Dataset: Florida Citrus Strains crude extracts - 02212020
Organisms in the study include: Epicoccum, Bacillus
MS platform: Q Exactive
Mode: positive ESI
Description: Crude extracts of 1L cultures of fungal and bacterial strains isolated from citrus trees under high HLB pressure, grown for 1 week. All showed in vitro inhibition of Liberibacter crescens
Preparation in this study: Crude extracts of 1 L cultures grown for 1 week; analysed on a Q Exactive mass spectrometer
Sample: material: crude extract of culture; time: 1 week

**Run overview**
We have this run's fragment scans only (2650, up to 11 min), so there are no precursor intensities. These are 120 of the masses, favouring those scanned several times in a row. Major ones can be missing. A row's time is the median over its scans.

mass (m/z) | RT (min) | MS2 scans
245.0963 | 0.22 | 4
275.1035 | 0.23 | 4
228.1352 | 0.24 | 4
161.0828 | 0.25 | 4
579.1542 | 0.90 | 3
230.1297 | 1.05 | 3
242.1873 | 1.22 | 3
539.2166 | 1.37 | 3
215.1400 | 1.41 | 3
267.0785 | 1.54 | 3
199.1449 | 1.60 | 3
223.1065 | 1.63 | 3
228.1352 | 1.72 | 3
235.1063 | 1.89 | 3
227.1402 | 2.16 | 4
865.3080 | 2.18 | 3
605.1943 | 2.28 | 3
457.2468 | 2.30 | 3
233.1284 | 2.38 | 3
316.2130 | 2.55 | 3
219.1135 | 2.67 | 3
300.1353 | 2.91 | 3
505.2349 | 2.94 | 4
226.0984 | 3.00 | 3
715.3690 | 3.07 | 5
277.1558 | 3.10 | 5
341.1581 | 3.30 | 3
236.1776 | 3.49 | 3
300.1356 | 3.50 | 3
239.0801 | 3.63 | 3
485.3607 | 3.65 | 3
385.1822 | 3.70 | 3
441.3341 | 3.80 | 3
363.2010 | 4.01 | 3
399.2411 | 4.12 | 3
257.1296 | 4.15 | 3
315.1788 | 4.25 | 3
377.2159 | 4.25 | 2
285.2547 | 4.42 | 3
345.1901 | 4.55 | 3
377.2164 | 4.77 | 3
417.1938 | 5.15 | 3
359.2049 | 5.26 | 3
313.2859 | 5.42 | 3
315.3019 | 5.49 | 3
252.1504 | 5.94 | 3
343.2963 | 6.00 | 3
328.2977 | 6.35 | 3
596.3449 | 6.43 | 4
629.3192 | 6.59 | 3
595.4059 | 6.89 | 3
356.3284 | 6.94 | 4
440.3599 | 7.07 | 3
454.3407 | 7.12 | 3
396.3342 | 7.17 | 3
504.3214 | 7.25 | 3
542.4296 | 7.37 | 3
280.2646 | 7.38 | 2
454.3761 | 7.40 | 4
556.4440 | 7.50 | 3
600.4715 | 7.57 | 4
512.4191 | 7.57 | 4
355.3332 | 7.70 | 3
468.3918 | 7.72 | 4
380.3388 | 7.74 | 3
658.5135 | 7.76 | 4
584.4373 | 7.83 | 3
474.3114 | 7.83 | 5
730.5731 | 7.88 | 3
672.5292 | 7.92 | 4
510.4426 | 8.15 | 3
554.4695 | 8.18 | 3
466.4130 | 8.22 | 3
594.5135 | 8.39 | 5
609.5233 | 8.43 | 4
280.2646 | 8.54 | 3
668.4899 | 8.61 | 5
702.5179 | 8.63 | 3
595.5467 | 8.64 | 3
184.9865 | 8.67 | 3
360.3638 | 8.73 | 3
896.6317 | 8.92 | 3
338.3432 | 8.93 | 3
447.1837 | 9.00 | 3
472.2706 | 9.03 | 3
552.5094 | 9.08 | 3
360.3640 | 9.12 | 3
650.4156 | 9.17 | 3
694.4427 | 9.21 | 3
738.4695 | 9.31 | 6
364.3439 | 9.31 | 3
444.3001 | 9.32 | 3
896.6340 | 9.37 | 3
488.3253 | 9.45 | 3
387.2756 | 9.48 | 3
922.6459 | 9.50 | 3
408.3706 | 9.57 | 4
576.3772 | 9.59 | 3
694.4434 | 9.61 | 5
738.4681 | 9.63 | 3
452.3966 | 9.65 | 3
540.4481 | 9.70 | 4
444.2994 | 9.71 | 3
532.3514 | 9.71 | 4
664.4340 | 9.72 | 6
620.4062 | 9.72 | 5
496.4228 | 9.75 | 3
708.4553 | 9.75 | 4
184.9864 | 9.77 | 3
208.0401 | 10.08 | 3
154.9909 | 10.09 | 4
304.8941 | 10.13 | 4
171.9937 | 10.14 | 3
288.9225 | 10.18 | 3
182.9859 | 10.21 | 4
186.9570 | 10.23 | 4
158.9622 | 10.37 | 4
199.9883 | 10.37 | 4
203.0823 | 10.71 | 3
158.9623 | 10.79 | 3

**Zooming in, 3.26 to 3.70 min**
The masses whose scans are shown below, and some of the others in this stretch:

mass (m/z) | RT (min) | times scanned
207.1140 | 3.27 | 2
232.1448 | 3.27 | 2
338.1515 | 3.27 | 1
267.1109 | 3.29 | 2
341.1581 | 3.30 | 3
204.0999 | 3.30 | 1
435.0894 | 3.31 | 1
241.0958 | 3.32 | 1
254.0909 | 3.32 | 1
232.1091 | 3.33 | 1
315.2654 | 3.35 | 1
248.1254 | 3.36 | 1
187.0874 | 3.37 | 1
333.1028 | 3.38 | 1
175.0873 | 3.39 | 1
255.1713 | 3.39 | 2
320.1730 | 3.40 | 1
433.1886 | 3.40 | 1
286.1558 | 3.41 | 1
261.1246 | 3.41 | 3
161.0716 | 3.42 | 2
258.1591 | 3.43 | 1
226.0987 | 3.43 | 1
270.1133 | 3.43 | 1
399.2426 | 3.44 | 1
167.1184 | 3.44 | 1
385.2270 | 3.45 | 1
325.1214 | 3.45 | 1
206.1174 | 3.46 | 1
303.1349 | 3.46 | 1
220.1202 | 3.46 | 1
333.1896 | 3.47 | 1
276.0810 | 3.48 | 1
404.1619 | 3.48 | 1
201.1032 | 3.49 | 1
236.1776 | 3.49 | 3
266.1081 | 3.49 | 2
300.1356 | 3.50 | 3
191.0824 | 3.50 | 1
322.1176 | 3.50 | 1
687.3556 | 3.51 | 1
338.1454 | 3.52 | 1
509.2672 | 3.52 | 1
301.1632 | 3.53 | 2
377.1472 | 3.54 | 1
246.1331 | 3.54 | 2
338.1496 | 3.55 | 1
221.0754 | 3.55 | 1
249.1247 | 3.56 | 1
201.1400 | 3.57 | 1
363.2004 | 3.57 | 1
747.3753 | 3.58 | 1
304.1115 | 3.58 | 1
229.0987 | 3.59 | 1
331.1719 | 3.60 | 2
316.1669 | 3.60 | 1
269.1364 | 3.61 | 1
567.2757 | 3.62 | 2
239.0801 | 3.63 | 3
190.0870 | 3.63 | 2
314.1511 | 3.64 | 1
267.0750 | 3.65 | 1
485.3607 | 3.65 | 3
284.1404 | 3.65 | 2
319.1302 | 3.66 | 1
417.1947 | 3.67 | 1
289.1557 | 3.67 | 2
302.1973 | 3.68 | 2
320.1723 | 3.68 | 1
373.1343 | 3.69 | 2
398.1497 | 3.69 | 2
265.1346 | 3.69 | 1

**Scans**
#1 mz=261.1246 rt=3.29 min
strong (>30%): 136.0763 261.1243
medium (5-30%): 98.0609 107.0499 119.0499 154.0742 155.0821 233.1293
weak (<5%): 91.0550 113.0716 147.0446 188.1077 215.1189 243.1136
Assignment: [M+H]+ of C14H16N2O3. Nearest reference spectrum cyclo(tyrosyl-prolyl), O=C1NC(Cc2ccc(O)cc2)C(=O)N2CCCC12; the fit is partial, so an isomer is as likely. Belongs to Carboxylic acids and derivatives.
Peaks: m/z 98.0609 C5H8NO+; m/z 107.0499 C7H7O+; m/z 113.0716 C5H9N2O+; m/z 119.0499 C8H7O+; m/z 136.0763 C8H10NO+; m/z 147.0446 C9H7O2+; m/z 155.0821 C7H11N2O2+; m/z 188.1077 C12H14NO+ loss of C2H3NO2; m/z 233.1293 C13H17N2O2+ loss of CO; m/z 261.1243 C14H17N2O3+ (precursor)

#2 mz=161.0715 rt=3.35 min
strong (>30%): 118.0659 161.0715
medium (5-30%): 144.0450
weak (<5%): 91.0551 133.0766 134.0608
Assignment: C9H9N2O+; most likely C9H8N2O as [M+H]+. No structure assigned.
Peaks: m/z 118.0659 C8H8N+ loss of HNCO; m/z 133.0766 C8H9N2+ loss of CO; m/z 134.0608 C8H8NO+ loss of HCN; m/z 144.0450 C9H6NO+ loss of NH3; m/z 161.0715 C9H9N2O+ (precursor)
Possible structures for C9H8N2O [M+H]+ (probability): 1H-indole-3-carboxamide, NC(=O)c1c[nH]c2ccccc12, p=19%; not listed, p=81%

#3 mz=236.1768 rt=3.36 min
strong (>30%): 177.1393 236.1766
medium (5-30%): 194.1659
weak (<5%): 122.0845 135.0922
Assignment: The ion is C13H22N3O+.
Peaks: m/z 177.1393 C11H17N2+ loss of C2H5NO; m/z 194.1659 C11H20N3+ loss of C2H2O; m/z 236.1766 C13H22N3O+ (precursor)

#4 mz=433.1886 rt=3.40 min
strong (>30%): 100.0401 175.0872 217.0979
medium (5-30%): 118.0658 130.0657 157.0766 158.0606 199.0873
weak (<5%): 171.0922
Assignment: The ion is C24H25N4O4+.
Peaks: m/z 100.0401 C4H6NO2+; m/z 118.0658 C8H8N+; m/z 130.0657 C9H8N+; m/z 157.0766 C10H9N2+; m/z 158.0606 C10H8NO+; m/z 175.0872 C10H11N2O+; m/z 199.0873 C12H11N2O+; m/z 217.0979 C12H13N2O2+

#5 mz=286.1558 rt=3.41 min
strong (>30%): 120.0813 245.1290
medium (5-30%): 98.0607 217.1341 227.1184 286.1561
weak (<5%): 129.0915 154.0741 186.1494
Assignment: Best ion formula, uncertain: C16H20N3O2+.
Peaks: m/z 98.0607 C5H8NO+; m/z 120.0813 C8H10N+; m/z 217.1341 C13H17N2O+ loss of C3H3NO; m/z 227.1184 C14H15N2O+ loss of C2H5NO; m/z 245.1290 C14H17N2O2+ loss of C2H3N; m/z 286.1561 C16H20N3O2+ (precursor)

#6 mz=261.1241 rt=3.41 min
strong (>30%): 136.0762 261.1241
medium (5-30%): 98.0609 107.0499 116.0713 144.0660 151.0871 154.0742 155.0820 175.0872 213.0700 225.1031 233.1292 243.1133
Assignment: The ion is C14H17N2O3+.
Peaks: m/z 98.0609 C5H8NO+; m/z 107.0499 C7H7O+; m/z 116.0713 C5H10NO2+; m/z 136.0762 C8H10NO+; m/z 144.0660 C6H10NO3+; m/z 151.0871 C8H11N2O+; m/z 155.0820 C7H11N2O2+; m/z 175.0872 C10H11N2O+ loss of C4H6O2; m/z 225.1031 C14H13N2O+ loss of 2 H2O; m/z 233.1292 C13H17N2O2+ loss of CO; m/z 243.1133 C14H15N2O2+ loss of H2O; m/z 261.1241 C14H17N2O3+ (precursor)

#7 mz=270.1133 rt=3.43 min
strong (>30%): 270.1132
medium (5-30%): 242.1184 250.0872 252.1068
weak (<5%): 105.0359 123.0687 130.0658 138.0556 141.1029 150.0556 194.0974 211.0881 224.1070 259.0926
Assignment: Best ion formula, uncertain: C16H16NO3+.

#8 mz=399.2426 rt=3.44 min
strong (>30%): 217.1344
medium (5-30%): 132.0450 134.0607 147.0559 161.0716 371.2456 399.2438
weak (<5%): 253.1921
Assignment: Formula candidates: C20H36N2O4P+ 0.08.

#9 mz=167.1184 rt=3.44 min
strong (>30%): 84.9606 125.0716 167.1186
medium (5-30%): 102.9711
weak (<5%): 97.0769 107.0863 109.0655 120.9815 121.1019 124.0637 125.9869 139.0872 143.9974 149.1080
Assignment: The ion is C9H15N2O+.

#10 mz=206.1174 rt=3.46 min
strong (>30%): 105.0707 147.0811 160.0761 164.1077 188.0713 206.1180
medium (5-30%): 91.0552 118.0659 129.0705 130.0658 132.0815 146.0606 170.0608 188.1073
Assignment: Mass differences fit H2O to 188.1073, C2H2O to 164.1077, C2H6O to 160.0761. Fragments with one fitting formula: 164.1077 C10H14NO+, 132.0815 C9H10N+, 130.0658 C9H8N+, 129.0705 C10H9+, 118.0659 C8H8N+, 105.0707 C8H9+, 91.0552 C7H7+. Commonly read as 130.0658 (indole methylene), 91.0552 (benzyl or tropylium), though other structures fit.

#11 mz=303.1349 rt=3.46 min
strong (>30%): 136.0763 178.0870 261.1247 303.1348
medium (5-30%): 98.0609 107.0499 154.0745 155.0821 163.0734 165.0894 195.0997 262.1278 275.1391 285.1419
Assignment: C16H19N2O4+; most likely C16H18N2O4 as [M+H]+. No structure assigned.
Peaks: m/z 98.0609 C5H8NO+; m/z 107.0499 C7H7O+; m/z 136.0763 C8H10NO+; m/z 154.0745 C7H10N2O2+•; m/z 155.0821 C7H11N2O2+; m/z 178.0870 C10H12NO2+; m/z 261.1247 C14H17N2O3+ loss of C2H2O; m/z 303.1348 C16H19N2O4+ (precursor)
Possible structures for C16H18N2O4 [M+H]+ (probability): CC(=O)Oc1ccc(CC2NC(=O)C3CCCN3C2=O)cc1 (in silico), p=13%; not listed, p=87%

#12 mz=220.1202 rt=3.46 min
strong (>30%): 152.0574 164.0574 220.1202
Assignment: C10H14N5O+; most likely C10H13N5O as [M+H]+. No structure assigned.
Peaks: m/z 152.0574 C5H6N5O+ loss of C5H8; m/z 164.0574 C6H6N5O+ loss of C4H8; m/z 220.1202 C10H14N5O+ (precursor)
Possible structures for C10H13N5O [M+H]+ (probability): 8-oxo-isopentenyladenine, CC(C)=CCNc1ncnc2[nH]c(=O)[nH]c12, p=42%; 6-(3-methylbut-2-enylimino)-3,5-dihydropurin-2-one, CC(C)=CCN=C1NC(=O)NC2=NC=NC21, p=18%; not listed, p=40%

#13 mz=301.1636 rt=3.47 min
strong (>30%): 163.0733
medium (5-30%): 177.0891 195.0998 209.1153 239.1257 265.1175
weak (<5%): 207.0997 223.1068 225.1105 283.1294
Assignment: C11H21N6O4+; most likely C11H20N6O4 as [M+H]+. No structure assigned.
Peaks: m/z 163.0733 C6H7N6+; m/z 195.0998 C7H11N6O+; m/z 207.0997 C8H11N6O+; m/z 209.1153 C8H13N6O+ loss of C3H8O3; m/z 239.1257 C9H15N6O2+ loss of C2H6O2
Possible structures (probability): COCNc1nc(N(CO)COC)nc(N(CO)COC)n1 as [M+H-H2O]+, p=18%; COCNc1nc(NC(C)=O)nc(N(COC)COC)n1 as [M+H]+, p=7%; COCN(CO)c1nc(NCO)nc(N(COC)COC)n1 as [M+H-H2O]+, p=6%; COCNc1nc(N(C)COC)nc(N(C=O)COC)n1 as [M+H]+, p=4%; not listed, p=65%

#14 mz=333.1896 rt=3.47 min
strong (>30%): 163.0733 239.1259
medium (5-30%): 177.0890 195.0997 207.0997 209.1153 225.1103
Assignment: C12H25N6O5+; most likely C12H24N6O5 as [M+H]+. No structure assigned.
Peaks: m/z 163.0733 C6H7N6+; m/z 177.0890 C7H9N6+; m/z 207.0997 C7H15N2O5+; m/z 209.1153 C7H17N2O5+; m/z 239.1259 C9H15N6O2+
Possible structures for C12H24N6O5 [M+H]+ (probability): COCN(COC)c1nc(NCO)nc(N(COC)COC)n1, p=47%; COCNc1nc(N(CO)COC)nc(N(COC)COC)n1, p=30%; not listed, p=23%

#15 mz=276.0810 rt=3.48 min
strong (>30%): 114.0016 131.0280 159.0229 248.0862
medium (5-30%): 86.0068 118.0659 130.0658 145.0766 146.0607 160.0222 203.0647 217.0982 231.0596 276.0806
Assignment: C13H14N3O2S+; most likely C13H13N3O2S as [M+H]+. No structure assigned.
Peaks: m/z 86.0068 C3H4NS+; m/z 114.0016 C4H4NOS+; m/z 118.0659 C8H8N+; m/z 130.0658 C9H8N+; m/z 131.0280 C4H7N2OS+; m/z 145.0766 C9H9N2+; m/z 146.0607 C9H8NO+; m/z 159.0229 C5H7N2O2S+; m/z 160.0222 C9H6NS+; m/z 203.0647 C11H11N2S+ loss of C2H3NO2; m/z 217.0982 C12H13N2O2+ loss of CHNS; m/z 231.0596 C12H11N2OS+ loss of CH3NO; m/z 248.0862 C12H14N3OS+ loss of CO; m/z 276.0806 C13H14N3O2S+ (precursor)

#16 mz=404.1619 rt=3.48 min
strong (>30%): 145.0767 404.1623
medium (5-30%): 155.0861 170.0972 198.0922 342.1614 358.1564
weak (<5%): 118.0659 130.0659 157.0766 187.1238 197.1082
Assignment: C23H22N3O4+; most likely C23H21N3O4 as [M+H]+. No structure assigned.
Peaks: m/z 118.0659 C8H8N+; m/z 145.0767 C9H9N2+; m/z 155.0861 C12H11+; m/z 157.0766 C10H9N2+; m/z 170.0972 C12H12N+; m/z 198.0922 C13H12NO+; m/z 342.1614 C22H20N3O+ loss of CH2O3; m/z 358.1564 C22H20N3O2+ loss of CH2O2; m/z 404.1623 C23H22N3O4+ (precursor)

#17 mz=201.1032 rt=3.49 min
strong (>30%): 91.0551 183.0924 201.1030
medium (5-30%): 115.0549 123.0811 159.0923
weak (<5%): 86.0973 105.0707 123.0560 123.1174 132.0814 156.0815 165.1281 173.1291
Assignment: C12H13N2O+; most likely C12H12N2O as [M+H]+. No structure assigned.
Peaks: m/z 91.0551 C7H7+; m/z 115.0549 C9H7+ loss of C3H6N2O; m/z 123.0811 C8H11O+ loss of C4H2N2; m/z 132.0814 C9H10N+ loss of C3H3NO; m/z 159.0923 C10H11N2+ loss of C2H2O; m/z 183.0924 C12H11N2+ loss of H2O; m/z 201.1030 C12H13N2O+ (precursor)
Possible structures for C12H12N2O [M+H]+ (probability): 1-(1H-imidazol-5-yl)-3-phenylpropan-1-one, O=C(CCc1ccccc1)c1cnc[nH]1, p=18%; not listed, p=82%

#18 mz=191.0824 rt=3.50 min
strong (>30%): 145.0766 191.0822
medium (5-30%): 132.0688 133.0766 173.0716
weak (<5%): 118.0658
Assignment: C10H11N2O2+; most likely C10H10N2O2 as [M+H]+. No structure assigned.
Peaks: m/z 133.0766 C8H9N2+ loss of C2H2O2; m/z 145.0766 C9H9N2+ loss of CH2O2; m/z 173.0716 C10H9N2O+ loss of H2O; m/z 191.0822 C10H11N2O2+ (precursor)
Possible structures for C10H10N2O2 [M+H]+ (probability): 2-hydroxy-N-(1H-indol-3-yl)acetamide, O=C(CO)Nc1c[nH]c2ccccc12, p=40%; 2-hydroxy-N-(1H-indol-2-yl)acetamide, O=C(CO)Nc1cc2ccccc2[nH]1, p=9%; not listed, p=51%

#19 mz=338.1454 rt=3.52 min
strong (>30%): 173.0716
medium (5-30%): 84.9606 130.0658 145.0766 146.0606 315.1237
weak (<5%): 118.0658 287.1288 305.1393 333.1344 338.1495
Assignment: The ion is C12H21N5NaO5+. This ion alone may not settle the call.
Peaks: m/z 130.0658 C9H8N+; m/z 145.0766 C9H9N2+; m/z 146.0606 C9H8NO+; m/z 173.0716 C10H9N2O+

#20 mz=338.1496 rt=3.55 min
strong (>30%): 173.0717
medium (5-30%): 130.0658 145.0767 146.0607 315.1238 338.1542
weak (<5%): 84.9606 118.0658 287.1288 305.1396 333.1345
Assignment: Fragments with one fitting formula: 145.0767 C9H9N2+, 130.0658 C9H8N+.

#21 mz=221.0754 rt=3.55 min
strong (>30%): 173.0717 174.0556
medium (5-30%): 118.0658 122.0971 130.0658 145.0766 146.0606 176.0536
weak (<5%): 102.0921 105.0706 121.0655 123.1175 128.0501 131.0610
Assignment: C11H13N2OS+; most likely C11H12N2OS as [M+H]+. No structure assigned.
Peaks: m/z 105.0706 C8H9+; m/z 118.0658 C8H8N+; m/z 122.0971 C8H12N+ loss of C3HNOS; m/z 130.0658 C9H8N+ loss of C2H5NOS; m/z 145.0766 C9H9N2+ loss of C2H4OS; m/z 146.0606 C9H8NO+ loss of C2H5NS; m/z 173.0717 C10H9N2O+ loss of CH4S; m/z 176.0536 C10H10NS+ loss of CH3NO

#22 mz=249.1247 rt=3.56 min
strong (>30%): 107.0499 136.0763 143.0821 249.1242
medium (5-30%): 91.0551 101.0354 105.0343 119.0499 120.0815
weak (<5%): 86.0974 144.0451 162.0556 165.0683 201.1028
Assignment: [M+H]+ of C13H16N2O3; best candidate, uncertain: 5-[(4-hydroxyphenyl)methyl]-3-propylimidazolidine-2,4-dione, CCCN1C(=O)NC(Cc2ccc(O)cc2)C1=O.
Peaks: m/z 86.0974 C5H12N+; m/z 91.0551 C7H7+; m/z 101.0354 C3H5N2O2+; m/z 105.0343 C7H5O+; m/z 107.0499 C7H7O+; m/z 119.0499 C8H7O+; m/z 120.0815 C8H10N+; m/z 136.0763 C8H10NO+; m/z 143.0821 C6H11N2O2+; m/z 162.0556 C9H8NO2+ loss of C4H9NO; m/z 249.1242 C13H17N2O3+ (precursor)
Possible structures for C13H16N2O3 [M+H]+ (probability): 5-[(4-hydroxyphenyl)methyl]-3-propylimidazolidine-2,4-dione, CCCN1C(=O)NC(Cc2ccc(O)cc2)C1=O, p=66%; not listed, p=34%

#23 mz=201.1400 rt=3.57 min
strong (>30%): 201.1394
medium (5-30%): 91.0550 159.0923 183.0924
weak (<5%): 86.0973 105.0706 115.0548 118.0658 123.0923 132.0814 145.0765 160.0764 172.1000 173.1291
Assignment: Best ion formula, uncertain: C13H17N2+.
Peaks: m/z 86.0973 C5H12N+; m/z 91.0550 C7H7+; m/z 105.0706 C8H9+ loss of C5H8N2; m/z 115.0548 C9H7+ loss of C4H10N2; m/z 118.0658 C8H8N+ loss of C5H9N; m/z 123.0923 C7H11N2+ loss of C6H6; m/z 132.0814 C9H10N+ loss of C4H7N; m/z 145.0765 C9H9N2+ loss of C4H8; m/z 159.0923 C10H11N2+ loss of C3H6; m/z 201.1394 C13H17N2+ (precursor)

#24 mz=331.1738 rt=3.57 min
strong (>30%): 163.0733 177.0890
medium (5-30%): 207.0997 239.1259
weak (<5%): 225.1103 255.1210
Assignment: Best ion formula, uncertain: C12H23N6O5+.
Peaks: m/z 163.0733 C6H7N6+; m/z 177.0890 C7H9N6+; m/z 225.1103 C8H13N6O2+; m/z 239.1259 C9H15N6O2+ loss of C3H8O3
Possible structures (probability): COCN(COC)c1nc(NC=O)nc(N(COC)COC)n1 as [M+H]+, p=8%; COCN(CO)c1nc(N(CO)COC)nc(N(CO)COC)n1 as [M+H-H2O]+, p=6%; COCN(CO)c1nc(N(CO)CO)nc(N(COC)COC)n1 as [M+H-H2O]+, p=3%; not listed, p=83%

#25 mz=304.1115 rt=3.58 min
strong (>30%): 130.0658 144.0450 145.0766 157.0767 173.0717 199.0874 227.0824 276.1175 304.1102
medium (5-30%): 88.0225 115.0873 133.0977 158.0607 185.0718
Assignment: Mass differences fit CO to 276.1175. Formula candidates: C15H18N3O2S+ 0.57. Top candidate: [M+H]+ of C15H17N3O2S. Assuming C15H18N3O2S+: assigned ions: 276.1175 C14H18N3OS+, 227.0824 C13H11N2O2+, 199.0874 C12H11N2O+, 185.0718 C11H9N2O+, 173.0717 C10H9N2O+, 158.0607 C10H8NO+, 157.0767 C10H9N2+, 145.0766 C9H9N2+, 144.0450 C9H6NO+, 133.0977 C5H13N2O2+, 130.0658 C9H8N+, 115.0873 C5H11N2O+, 88.0225 C3H6NS+.

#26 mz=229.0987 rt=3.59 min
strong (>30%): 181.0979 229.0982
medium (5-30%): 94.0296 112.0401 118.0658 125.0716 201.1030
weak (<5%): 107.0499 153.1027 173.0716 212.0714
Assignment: Level 4: C13H13N2O2+.
Peaks: m/z 94.0296 C5H4NO+; m/z 112.0401 C5H6NO2+; m/z 118.0658 C8H8N+; m/z 125.0716 C6H9N2O+; m/z 201.1030 C12H13N2O+ loss of CO; m/z 229.0982 C13H13N2O2+ (precursor)

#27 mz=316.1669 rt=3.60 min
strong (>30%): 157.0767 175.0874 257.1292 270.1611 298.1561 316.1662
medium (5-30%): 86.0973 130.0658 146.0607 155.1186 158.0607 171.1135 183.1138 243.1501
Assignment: [M+H]+ of C17H21N3O3; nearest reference C12CC3(O)c4ccccc4NC3N1C(=O)C(CC(C)C)NC2=O, or a close isomer. Class: Organoheterocyclic compounds > Indoles and derivatives.
Peaks: m/z 86.0973 C5H12N+; m/z 130.0658 C9H8N+; m/z 146.0607 C9H8NO+; m/z 155.1186 C8H15N2O+; m/z 157.0767 C10H9N2+; m/z 158.0607 C10H8NO+; m/z 171.1135 C8H15N2O2+; m/z 175.0874 C10H11N2O+; m/z 183.1138 C9H15N2O2+; m/z 243.1501 C15H19N2O+ loss of C2H3NO2; m/z 270.1611 C16H20N3O+ loss of CH2O2; m/z 298.1561 C17H20N3O2+ loss of H2O; m/z 316.1662 C17H22N3O3+ (precursor)

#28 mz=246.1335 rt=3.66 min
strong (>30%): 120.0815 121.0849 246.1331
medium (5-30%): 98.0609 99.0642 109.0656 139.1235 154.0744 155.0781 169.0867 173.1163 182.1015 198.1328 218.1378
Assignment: Mass differences fit CO to 218.1378. Fragments with one fitting formula: 139.1235 C8H15N2+, 120.0815 C8H10N+, 109.0656 C7H9O+, 98.0609 C5H8NO+. Commonly read as 120.0815 (phenylalanine immonium), though other structures fit.

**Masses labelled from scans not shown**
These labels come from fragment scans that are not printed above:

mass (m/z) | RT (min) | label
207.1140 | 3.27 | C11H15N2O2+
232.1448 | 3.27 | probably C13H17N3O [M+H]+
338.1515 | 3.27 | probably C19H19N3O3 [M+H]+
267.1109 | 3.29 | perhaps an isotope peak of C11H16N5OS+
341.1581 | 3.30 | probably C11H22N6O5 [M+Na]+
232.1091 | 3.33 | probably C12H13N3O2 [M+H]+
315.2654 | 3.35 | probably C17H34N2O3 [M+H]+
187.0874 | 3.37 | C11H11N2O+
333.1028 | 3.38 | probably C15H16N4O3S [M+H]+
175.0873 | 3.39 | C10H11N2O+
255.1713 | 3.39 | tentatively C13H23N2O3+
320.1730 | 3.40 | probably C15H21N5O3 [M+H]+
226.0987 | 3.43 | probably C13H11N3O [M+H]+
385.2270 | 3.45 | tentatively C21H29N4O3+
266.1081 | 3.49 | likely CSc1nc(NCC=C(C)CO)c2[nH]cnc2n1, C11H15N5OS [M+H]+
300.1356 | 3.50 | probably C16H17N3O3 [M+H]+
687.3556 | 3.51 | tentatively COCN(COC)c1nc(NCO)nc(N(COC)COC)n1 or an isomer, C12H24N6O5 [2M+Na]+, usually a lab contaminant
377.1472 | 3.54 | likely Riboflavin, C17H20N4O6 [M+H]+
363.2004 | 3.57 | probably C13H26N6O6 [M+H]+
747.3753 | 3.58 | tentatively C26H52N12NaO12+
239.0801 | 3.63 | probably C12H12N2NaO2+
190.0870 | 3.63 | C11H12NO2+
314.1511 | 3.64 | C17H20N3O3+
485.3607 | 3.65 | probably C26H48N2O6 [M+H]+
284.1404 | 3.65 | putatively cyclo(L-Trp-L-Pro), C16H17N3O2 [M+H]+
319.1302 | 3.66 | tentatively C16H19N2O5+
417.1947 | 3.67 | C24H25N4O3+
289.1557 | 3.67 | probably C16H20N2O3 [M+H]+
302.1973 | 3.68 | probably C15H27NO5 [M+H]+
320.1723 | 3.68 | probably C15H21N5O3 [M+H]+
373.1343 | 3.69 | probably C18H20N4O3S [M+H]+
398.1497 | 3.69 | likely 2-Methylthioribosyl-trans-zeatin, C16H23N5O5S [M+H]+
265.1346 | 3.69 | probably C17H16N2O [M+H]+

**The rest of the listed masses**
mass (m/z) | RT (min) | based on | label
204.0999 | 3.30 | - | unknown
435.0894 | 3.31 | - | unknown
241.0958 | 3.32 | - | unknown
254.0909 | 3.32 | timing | probably [M+Na]+ of the molecule that gives 232.1091 (C12H13N3O2)
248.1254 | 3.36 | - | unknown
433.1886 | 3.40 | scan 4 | C24H25N4O4+
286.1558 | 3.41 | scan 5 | tentatively C16H20N3O2+
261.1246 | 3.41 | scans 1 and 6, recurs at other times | tentatively cyclo(tyrosyl-prolyl) or an isomer, C14H16N2O3 [M+H]+ (perhaps background, or a peak's tail)
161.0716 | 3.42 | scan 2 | probably C9H8N2O [M+H]+
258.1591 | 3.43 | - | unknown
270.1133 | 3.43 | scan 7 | tentatively C16H16NO3+
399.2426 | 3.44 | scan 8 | unknown
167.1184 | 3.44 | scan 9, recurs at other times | probably C9H15N2O+ (perhaps background, or a peak's tail)
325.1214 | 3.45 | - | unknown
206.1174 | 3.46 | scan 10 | unknown
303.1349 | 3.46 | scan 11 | probably C16H18N2O4 [M+H]+
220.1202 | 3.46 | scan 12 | probably C10H13N5O [M+H]+
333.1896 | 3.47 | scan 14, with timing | probably [M+H]+ of the molecule that gives 687.3556 (tentatively COCN(COC)c1nc(NCO)nc(N(COC)COC)n1 or an isomer), usually a lab contaminant
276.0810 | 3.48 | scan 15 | probably C13H13N3O2S [M+H]+
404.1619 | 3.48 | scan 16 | probably C23H21N3O4 [M+H]+
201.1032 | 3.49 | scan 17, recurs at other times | probably C12H12N2O [M+H]+ (perhaps background, or a peak's tail)
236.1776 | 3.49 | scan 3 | C13H22N3O+
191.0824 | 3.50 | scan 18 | probably C10H10N2O2 [M+H]+
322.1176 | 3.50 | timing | probably [M+Na]+ of the molecule that gives 300.1356 (C16H17N3O3)
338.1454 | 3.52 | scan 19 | probably C12H21N5NaO5+
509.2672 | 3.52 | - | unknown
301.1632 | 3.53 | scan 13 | probably C11H20N6O4 [M+H]+
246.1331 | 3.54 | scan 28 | unknown
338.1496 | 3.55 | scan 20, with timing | probably [M+Na]+ of the molecule that gives 316.1669 (tentatively CC(C)CC1NC(=O)C2CC3(O)c4ccccc4NC3N2C1=O or an isomer)
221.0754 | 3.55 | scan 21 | probably C11H12N2OS [M+H]+
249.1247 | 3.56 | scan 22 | tentatively 5-[(4-hydroxyphenyl)methyl]-3-propylimidazolidine-2,4-dione, C13H16N2O3 [M+H]+
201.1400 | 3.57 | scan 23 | tentatively C13H17N2+
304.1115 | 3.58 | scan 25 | unknown
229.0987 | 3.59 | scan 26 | C13H13N2O2+
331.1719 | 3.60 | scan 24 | tentatively C12H23N6O5+
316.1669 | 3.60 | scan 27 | tentatively CC(C)CC1NC(=O)C2CC3(O)c4ccccc4NC3N2C1=O or an isomer, C17H21N3O3 [M+H]+
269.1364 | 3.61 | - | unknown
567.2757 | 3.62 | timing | probably [2M+H]+ of the molecule that gives 284.1404 (putatively cyclo(L-Trp-L-Pro))
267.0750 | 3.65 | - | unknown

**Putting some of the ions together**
- At 3.33 min, 2 masses probably come from one molecule, C12H13N3O2: 232.1091 [M+H]+ and 254.0909 [M+Na]+.
- At 3.50 min, 2 masses probably come from one molecule, C16H17N3O3: 300.1356 [M+H]+ and 322.1176 [M+Na]+.
- At 3.51 min, 2 masses probably come from one molecule, tentatively COCN(COC)c1nc(NCO)nc(N(COC)COC)n1 or an isomer (C12H24N6O5), usually a lab contaminant: 687.3556 [2M+Na]+ and 333.1896 [M+H]+.
- At 3.60 min, 2 masses probably come from one molecule, tentatively CC(C)CC1NC(=O)C2CC3(O)c4ccccc4NC3N2C1=O or an isomer (C17H21N3O3): 316.1669 [M+H]+ and 338.1496 [M+Na]+.
- At 3.65 min, 2 masses probably come from one molecule, putatively cyclo(L-Trp-L-Pro) (C16H17N3O2): 284.1404 [M+H]+ and 567.2757 [2M+H]+.